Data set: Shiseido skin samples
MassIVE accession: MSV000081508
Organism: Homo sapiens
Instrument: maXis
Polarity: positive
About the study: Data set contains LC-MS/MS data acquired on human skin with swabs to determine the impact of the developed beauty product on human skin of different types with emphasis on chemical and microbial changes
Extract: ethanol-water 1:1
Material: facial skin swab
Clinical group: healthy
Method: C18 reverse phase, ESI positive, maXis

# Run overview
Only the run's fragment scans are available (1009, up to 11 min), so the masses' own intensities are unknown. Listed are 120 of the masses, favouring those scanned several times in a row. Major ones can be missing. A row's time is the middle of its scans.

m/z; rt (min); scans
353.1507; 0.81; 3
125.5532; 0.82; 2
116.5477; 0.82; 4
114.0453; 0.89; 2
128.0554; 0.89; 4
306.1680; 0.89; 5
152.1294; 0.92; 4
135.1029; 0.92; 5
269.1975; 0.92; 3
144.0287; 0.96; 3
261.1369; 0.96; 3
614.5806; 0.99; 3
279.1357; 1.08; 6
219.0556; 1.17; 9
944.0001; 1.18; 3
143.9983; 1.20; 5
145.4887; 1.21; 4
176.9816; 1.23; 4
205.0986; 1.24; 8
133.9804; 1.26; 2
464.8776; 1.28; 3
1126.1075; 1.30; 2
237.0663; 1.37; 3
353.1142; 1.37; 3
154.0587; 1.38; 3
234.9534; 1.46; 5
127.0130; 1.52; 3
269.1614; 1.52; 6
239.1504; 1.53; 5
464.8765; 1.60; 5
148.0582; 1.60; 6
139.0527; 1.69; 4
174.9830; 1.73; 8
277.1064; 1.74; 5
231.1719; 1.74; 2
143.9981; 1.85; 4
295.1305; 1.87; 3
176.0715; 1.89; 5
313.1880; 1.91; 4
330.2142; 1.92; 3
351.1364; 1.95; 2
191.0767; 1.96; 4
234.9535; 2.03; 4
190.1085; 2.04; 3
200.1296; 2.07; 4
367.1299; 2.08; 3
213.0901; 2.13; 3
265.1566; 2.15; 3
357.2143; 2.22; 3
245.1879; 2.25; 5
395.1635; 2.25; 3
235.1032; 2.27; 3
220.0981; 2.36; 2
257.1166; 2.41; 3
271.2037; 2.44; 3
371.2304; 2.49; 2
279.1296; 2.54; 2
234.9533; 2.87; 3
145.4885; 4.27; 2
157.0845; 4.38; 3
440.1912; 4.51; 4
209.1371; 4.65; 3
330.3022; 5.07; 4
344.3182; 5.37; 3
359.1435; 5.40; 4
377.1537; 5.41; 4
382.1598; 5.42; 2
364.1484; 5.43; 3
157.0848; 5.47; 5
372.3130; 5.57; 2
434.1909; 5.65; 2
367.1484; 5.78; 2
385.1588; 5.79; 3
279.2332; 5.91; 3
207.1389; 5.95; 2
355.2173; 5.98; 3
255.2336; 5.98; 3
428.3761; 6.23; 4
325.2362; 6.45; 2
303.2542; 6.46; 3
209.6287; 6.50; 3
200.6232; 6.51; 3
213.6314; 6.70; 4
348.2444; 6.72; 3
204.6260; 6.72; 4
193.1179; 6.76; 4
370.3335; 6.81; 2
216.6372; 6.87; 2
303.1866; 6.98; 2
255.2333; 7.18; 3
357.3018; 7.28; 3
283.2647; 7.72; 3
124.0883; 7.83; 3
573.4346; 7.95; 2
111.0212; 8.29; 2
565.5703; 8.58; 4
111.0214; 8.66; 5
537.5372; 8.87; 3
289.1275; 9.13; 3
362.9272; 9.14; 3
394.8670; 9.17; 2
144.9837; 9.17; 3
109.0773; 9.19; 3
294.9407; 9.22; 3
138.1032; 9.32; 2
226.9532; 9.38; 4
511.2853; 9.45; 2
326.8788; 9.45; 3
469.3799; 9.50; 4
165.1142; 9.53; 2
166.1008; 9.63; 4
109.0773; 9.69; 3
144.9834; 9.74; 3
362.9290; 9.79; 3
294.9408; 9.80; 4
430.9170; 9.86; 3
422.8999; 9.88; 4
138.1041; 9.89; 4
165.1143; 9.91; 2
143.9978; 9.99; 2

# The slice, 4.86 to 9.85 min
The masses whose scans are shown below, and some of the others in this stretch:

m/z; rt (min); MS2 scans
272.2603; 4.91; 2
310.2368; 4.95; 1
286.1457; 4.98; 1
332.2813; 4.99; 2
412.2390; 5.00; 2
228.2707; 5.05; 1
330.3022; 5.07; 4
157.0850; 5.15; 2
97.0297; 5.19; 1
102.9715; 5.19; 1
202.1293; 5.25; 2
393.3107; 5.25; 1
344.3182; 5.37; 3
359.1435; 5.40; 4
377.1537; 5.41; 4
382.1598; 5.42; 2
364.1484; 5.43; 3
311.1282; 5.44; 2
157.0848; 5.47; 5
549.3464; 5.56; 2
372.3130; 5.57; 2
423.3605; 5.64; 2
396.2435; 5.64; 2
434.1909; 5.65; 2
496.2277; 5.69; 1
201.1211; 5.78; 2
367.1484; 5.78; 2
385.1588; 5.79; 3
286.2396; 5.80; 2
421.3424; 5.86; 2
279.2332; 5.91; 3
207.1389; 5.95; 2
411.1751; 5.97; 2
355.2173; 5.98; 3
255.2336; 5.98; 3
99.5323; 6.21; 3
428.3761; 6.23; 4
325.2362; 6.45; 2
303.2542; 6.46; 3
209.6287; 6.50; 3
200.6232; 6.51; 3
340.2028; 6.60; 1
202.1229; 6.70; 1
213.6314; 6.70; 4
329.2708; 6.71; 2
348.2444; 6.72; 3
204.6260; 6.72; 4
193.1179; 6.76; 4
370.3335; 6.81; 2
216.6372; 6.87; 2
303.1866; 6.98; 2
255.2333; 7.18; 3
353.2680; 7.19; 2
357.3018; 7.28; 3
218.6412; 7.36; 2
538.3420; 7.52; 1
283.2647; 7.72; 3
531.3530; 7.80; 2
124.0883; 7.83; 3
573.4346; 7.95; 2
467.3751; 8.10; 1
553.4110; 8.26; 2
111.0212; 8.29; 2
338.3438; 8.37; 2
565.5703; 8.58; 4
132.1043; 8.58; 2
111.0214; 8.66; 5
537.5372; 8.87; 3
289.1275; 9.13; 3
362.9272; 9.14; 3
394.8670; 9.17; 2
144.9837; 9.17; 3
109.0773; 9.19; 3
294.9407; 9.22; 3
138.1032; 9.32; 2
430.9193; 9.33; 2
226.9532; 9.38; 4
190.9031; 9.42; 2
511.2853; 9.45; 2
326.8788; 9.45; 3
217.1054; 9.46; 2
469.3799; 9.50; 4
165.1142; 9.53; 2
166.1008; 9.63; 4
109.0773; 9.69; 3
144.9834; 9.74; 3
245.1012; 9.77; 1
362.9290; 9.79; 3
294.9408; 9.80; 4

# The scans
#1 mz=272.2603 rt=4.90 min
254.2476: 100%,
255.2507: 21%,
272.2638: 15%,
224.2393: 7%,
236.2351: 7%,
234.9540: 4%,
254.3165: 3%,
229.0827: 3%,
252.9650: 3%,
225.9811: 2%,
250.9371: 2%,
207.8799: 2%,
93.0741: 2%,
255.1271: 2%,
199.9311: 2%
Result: The ion is C16H34NO2+. This scan alone may not settle the call. Estimated probability 0.94.
Peak assignments:
  m/z 254.2476 C16H32NO+ (H2O lost)
  m/z 236.2351 C16H30N+ (2 H2O lost)
  m/z 224.2393 C15H30N+ (CH4O2 lost)

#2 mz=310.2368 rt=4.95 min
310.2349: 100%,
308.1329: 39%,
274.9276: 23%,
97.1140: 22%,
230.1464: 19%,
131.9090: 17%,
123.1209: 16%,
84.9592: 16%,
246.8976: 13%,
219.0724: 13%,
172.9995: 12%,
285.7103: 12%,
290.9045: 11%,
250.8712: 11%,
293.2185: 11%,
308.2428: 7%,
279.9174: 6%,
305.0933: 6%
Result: Ion formula probably C16H33NNaO3+. This ion alone may not settle the call. Some main peaks are unassigned, so the spectrum may be mixed.

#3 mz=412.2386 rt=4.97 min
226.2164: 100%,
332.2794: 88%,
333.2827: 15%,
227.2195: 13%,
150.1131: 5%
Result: Tentative formulas, best first: C18H40NO5P2+, score 0.63. The first would be C18H39NO5P2 as [M+H]+.

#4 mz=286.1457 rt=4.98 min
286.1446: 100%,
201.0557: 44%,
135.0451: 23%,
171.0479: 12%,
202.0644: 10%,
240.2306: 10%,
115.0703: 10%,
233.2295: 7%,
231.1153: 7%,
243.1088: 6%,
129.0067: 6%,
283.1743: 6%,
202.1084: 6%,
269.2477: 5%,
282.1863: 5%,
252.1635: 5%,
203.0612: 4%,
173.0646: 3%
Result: [M+H]+ of C17H19NO3; a weak lead is Piperine, O=C(C=CC=Cc1ccc2c(c1)OCO2)N1CCCCC1 or something close to it.

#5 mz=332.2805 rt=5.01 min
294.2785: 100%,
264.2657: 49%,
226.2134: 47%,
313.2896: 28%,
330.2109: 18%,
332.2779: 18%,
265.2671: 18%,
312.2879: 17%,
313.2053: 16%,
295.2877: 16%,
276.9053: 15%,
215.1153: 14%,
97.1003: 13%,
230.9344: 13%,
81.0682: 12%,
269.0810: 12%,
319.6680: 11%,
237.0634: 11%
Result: By mass alone: 97.1003 C7H13+.

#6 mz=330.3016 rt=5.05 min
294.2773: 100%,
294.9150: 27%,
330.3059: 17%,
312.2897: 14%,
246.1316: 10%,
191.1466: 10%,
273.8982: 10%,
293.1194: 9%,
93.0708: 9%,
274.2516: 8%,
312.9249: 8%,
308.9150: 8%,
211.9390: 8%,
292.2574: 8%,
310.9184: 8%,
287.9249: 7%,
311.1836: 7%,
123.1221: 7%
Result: Ion formula probably C19H40NO3+. Estimated probability 0.80.
Peak assignments:
  m/z 312.2897 C19H38NO2+ (H2O lost)
  m/z 294.2773 C19H36NO+ (2 H2O lost)
  m/z 93.0708 C7H9+

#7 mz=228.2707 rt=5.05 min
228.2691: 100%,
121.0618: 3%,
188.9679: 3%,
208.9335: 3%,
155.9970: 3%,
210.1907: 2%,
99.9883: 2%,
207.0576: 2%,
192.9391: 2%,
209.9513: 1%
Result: Ion formula probably C15H34N+. This scan alone may not settle the call.

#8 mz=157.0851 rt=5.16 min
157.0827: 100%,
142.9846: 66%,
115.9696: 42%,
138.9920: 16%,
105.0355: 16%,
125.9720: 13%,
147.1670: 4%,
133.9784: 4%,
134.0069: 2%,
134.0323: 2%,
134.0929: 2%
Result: Likely inorganic or metal-containing ion. This scan alone may not settle the call. Estimated probability 0.66.

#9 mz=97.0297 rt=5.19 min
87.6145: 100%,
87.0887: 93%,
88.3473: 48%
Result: Ion formula probably C5H5O2+. This scan alone may not settle the call.

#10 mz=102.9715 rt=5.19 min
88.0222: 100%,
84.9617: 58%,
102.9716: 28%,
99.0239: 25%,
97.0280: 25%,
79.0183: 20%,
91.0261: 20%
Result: Likely inorganic or metal-containing ion. This scan alone may not settle the call. Estimated probability 0.77.

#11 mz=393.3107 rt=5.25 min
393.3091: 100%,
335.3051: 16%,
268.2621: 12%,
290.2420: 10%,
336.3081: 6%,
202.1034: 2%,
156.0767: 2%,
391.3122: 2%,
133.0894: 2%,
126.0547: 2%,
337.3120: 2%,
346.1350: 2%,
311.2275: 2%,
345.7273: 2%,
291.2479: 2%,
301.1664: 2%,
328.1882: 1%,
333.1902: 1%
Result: Ion formula probably C21H42N2NaO3+. Estimated probability 0.51.
Structure candidates for C21H42N2O3 [M+Na]+, most likely first:
  Myristamidopropyl betaine, CCCCCCCCCCCCCC(=O)NCCC[N+](C)(C)CC(=O)[O-] (47%)
  something else (53%)
Peak assignments:
  m/z 393.3091 precursor
  m/z 311.2275 C15H32N2NaO3+ (C6H10 lost)
  m/z 268.2621 C17H34NO+ (C4H8NNaO2 lost)
  m/z 126.0547 C6H8NO2+

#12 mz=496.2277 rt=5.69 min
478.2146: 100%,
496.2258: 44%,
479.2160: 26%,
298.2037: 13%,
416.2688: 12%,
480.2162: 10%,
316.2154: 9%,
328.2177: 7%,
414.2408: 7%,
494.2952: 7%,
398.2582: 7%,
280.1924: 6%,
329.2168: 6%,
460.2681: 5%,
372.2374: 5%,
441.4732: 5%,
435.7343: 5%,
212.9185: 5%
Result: Tentative formulas, best first: C27H34N3O4S+, score 0.14. Mass differences fit H2O to 478.2146.

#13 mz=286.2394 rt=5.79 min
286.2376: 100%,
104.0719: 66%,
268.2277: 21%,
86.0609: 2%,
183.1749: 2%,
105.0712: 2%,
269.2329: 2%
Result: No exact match. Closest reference: Thr-C12:0, CCCCCCCCCCCC(=O)NC(C(=O)O)C(C)O ([M+H]+ 302.2326), shifted by -15.9949 (-O). So [M+H]+ of C16H31NO3. Probably one oxygen fewer (a deoxy form); the site is not known. The formula is firmer than the structure.
Peak assignments:
  m/z 286.2376 precursor
  m/z 268.2277 C16H30NO2+ (H2O lost)
  m/z 183.1749 C12H23O+ (C4H9NO2 lost)
  m/z 105.0712 C8H9+
  m/z 104.0719 C4H10NO2+ (C12H22O lost)
  m/z 86.0609 C4H8NO+

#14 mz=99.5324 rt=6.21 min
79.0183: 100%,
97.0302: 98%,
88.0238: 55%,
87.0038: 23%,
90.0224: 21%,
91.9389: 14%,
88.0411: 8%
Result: No annotation.

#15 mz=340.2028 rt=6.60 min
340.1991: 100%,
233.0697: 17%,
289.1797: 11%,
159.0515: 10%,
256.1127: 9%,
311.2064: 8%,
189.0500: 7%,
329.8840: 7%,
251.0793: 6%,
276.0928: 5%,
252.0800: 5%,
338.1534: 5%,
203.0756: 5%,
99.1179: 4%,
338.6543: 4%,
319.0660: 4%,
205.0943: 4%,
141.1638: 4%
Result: By mass alone: 141.1638 C10H21+, 99.1179 C7H15+.

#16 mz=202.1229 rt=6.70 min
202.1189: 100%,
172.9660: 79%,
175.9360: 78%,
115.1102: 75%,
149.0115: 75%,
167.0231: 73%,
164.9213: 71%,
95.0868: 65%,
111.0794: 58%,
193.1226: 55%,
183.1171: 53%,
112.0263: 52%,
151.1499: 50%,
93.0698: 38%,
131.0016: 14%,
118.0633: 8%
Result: By mass alone: 95.0868 C7H11+.

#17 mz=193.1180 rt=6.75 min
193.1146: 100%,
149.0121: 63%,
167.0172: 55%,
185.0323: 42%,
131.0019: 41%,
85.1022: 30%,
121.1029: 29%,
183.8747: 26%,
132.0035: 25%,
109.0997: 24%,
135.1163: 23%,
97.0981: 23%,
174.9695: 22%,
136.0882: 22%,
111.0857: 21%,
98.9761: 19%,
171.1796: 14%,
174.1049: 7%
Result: Unassigned.

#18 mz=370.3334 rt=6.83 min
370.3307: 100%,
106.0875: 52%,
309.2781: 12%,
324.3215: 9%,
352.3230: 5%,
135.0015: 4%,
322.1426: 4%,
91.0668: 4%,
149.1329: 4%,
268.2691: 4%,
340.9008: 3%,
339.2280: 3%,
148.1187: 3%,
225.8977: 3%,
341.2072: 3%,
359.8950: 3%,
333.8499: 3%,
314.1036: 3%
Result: The ion is C22H44NO3+. Estimated probability 0.93.
Peak assignments:
  m/z 370.3307 precursor
  m/z 352.3230 C22H42NO2+ (H2O lost)
  m/z 309.2781 C20H37O2+ (C2H7NO lost)
  m/z 149.1329 C11H17+
  m/z 106.0875 C4H12NO2+

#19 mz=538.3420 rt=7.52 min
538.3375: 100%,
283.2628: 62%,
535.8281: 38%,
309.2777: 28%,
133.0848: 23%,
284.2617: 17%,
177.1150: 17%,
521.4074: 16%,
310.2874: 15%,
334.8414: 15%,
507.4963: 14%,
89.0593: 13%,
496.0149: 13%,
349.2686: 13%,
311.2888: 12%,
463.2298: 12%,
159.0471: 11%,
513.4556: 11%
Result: By mass alone: 89.0593 C4H9O2+. Possible markers: 89.0593 (polyethylene glycol unit).

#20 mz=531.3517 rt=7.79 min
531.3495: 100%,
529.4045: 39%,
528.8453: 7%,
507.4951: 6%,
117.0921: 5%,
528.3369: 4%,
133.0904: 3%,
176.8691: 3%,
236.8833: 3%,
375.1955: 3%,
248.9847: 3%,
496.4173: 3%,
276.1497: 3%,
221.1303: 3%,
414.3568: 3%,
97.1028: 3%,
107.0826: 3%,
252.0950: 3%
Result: By mass alone: 97.1028 C7H13+.

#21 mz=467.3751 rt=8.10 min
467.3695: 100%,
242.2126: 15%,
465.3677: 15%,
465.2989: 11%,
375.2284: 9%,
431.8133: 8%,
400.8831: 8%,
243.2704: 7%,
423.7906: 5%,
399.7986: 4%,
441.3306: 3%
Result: Ion formula probably C26H52NaO5+. This ion alone may not settle the call.

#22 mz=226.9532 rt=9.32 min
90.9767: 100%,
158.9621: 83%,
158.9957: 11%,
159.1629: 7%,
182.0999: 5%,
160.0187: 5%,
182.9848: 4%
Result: Likely salt cluster ion. Estimated probability 0.97.

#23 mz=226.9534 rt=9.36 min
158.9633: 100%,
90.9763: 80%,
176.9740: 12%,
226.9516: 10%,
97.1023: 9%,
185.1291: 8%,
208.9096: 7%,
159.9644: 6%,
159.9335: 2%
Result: Likely salt cluster ion. This scan alone may not settle the call. Estimated probability 0.95.

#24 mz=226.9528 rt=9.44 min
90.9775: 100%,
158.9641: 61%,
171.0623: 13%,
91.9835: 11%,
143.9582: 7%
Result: Likely salt cluster ion. This scan alone may not settle the call. Estimated probability 0.95.

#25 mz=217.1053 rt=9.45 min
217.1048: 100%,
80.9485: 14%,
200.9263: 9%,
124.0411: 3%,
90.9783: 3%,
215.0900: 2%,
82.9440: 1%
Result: Likely inorganic or metal-containing ion. This scan alone may not settle the call. Estimated probability 0.78.

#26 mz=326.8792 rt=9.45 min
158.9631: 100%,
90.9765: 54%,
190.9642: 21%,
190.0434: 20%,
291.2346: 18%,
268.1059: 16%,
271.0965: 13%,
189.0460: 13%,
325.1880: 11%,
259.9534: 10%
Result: Likely inorganic or metal-containing ion. This scan alone may not settle the call. Estimated probability 0.75.

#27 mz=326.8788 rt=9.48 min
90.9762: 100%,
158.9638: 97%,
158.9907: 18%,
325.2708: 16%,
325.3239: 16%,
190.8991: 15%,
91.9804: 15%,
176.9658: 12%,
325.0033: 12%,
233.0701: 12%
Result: Likely inorganic or metal-containing ion. This scan alone may not settle the call. Estimated probability 0.72.

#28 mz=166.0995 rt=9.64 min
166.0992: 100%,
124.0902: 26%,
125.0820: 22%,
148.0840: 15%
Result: Ion formula probably C8H12N3O+. This scan alone may not settle the call.

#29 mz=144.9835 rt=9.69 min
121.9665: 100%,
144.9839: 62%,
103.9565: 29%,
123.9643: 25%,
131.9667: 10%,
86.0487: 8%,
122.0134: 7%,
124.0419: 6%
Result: The ion is C5H2N2NaS+. This scan alone may not settle the call. Some main peaks are unassigned, so the spectrum may be mixed.

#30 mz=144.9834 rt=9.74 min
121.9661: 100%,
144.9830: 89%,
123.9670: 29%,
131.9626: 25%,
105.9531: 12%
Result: Ion formula probably C5H2N2NaS+. This scan alone may not settle the call. Some main peaks are unassigned, so the spectrum may be mixed.

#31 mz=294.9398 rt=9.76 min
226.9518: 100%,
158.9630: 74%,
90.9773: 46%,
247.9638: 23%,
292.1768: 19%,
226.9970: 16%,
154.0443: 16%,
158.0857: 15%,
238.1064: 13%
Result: Likely salt cluster ion. Estimated probability 0.97.

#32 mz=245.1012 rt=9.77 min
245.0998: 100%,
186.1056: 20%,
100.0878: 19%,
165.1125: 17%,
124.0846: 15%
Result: Ion formula probably C10H14N4NaO2+. Estimated probability 0.54.
Structure candidates for C10H14N4O2 [M+Na]+, most likely first:
  Morinamide, O=C(NCN1CCOCC1)c1cnccn1 (18%)
  something else (82%)
Peak assignments:
  m/z 245.0998 precursor
  m/z 124.0846 C4H11N3Na+ (C6H3NO2 lost)
  m/z 100.0878 C4H10N3+ (C6H4NNaO2 lost)

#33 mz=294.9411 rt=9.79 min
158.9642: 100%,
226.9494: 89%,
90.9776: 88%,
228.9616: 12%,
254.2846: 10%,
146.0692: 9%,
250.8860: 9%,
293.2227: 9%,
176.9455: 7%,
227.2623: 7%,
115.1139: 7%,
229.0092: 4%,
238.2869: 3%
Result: Likely salt cluster ion. Estimated probability 0.97.

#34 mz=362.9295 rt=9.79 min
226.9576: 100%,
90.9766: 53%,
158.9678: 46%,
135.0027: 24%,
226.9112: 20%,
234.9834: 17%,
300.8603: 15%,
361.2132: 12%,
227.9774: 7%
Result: Likely salt cluster ion. Estimated probability 0.80.

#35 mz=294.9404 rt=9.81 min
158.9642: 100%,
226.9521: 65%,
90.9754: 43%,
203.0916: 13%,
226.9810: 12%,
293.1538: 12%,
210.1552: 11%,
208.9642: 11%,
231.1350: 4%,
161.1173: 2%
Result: Likely salt cluster ion. Estimated probability 0.97.

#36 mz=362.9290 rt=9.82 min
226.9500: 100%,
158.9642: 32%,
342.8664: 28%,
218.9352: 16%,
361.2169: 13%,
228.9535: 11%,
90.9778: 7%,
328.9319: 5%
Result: Likely salt cluster ion. Estimated probability 0.80.

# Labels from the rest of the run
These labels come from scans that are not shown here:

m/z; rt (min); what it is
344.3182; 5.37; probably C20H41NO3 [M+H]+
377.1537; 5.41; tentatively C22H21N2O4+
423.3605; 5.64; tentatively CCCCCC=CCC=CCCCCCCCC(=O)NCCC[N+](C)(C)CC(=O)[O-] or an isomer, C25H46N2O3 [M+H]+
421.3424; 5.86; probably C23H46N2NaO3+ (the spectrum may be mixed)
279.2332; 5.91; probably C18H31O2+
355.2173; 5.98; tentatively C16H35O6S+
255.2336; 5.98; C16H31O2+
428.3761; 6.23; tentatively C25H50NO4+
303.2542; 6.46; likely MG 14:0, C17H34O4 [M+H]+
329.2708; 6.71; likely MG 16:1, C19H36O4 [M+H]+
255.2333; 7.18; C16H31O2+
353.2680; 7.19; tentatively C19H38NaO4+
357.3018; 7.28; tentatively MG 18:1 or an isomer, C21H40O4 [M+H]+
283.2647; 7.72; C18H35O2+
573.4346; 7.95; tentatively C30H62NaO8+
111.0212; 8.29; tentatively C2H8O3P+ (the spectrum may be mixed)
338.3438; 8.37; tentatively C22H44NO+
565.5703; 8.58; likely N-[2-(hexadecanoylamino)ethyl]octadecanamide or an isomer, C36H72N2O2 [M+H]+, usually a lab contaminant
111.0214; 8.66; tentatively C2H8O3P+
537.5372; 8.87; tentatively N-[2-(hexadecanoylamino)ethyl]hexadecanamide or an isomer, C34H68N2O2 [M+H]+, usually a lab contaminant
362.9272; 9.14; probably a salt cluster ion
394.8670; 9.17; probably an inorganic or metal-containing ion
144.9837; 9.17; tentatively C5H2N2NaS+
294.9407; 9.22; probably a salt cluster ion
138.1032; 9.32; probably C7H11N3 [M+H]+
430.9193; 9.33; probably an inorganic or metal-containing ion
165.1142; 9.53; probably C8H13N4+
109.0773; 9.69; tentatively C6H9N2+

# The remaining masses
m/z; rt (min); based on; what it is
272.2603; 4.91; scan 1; probably C16H34NO2+
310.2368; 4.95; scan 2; tentatively C16H33NNaO3+ (the spectrum may be mixed)
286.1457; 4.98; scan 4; tentatively Piperine or an isomer, C17H19NO3 [M+H]+
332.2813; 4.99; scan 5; unknown
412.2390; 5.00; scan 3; unknown
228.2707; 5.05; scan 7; tentatively C15H34N+
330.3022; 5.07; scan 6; tentatively C19H40NO3+
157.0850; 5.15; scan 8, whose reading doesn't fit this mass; unknown
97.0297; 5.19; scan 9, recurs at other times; tentatively C5H5O2+ (perhaps background, or a peak's tail)
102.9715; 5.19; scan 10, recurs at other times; probably an inorganic or metal-containing ion (perhaps background, or a peak's tail)
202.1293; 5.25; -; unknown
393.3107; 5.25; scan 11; tentatively C21H42N2NaO3+
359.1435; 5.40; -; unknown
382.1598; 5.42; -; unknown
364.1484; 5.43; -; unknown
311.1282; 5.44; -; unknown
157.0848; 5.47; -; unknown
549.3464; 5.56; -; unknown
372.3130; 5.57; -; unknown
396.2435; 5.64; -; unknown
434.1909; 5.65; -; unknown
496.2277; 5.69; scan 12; unknown
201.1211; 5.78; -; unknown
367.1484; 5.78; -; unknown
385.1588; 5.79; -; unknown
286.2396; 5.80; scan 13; probably C16H31NO3 [M+H]+
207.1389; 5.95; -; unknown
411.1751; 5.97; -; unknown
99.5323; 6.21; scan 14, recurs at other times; unknown (perhaps background, or a peak's tail)
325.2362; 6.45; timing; probably [M+Na]+ of the molecule that gives 303.2542 (likely MG 14:0)
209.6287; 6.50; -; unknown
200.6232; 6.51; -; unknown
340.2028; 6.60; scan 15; unknown
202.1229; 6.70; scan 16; unknown
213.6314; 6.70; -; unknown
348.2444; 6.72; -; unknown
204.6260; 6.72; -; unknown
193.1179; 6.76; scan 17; unknown
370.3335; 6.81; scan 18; C22H44NO3+
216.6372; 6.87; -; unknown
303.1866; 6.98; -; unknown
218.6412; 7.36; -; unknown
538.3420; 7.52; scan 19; unknown
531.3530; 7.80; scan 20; unknown
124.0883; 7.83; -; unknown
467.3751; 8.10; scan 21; tentatively C26H52NaO5+
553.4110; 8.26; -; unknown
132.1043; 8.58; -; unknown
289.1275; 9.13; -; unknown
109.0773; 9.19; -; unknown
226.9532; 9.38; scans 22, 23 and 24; probably a salt cluster ion
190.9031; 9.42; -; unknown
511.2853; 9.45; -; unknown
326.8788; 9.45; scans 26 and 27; probably an inorganic or metal-containing ion
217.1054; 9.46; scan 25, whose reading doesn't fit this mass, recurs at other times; unknown (perhaps background, or a peak's tail)
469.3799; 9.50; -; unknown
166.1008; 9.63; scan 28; tentatively C8H12N3O+
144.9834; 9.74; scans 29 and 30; probably C5H2N2NaS+ (the spectrum may be mixed)
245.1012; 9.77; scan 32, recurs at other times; tentatively C10H14N4NaO2+ (perhaps background, or a peak's tail)
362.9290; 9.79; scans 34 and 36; probably a salt cluster ion
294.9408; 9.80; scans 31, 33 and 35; probably a salt cluster ion

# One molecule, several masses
- At 6.46 min, 2 masses probably come from one molecule, likely MG 14:0 (C17H34O4): 303.2542 [M+H]+ and 325.2362 [M+Na]+.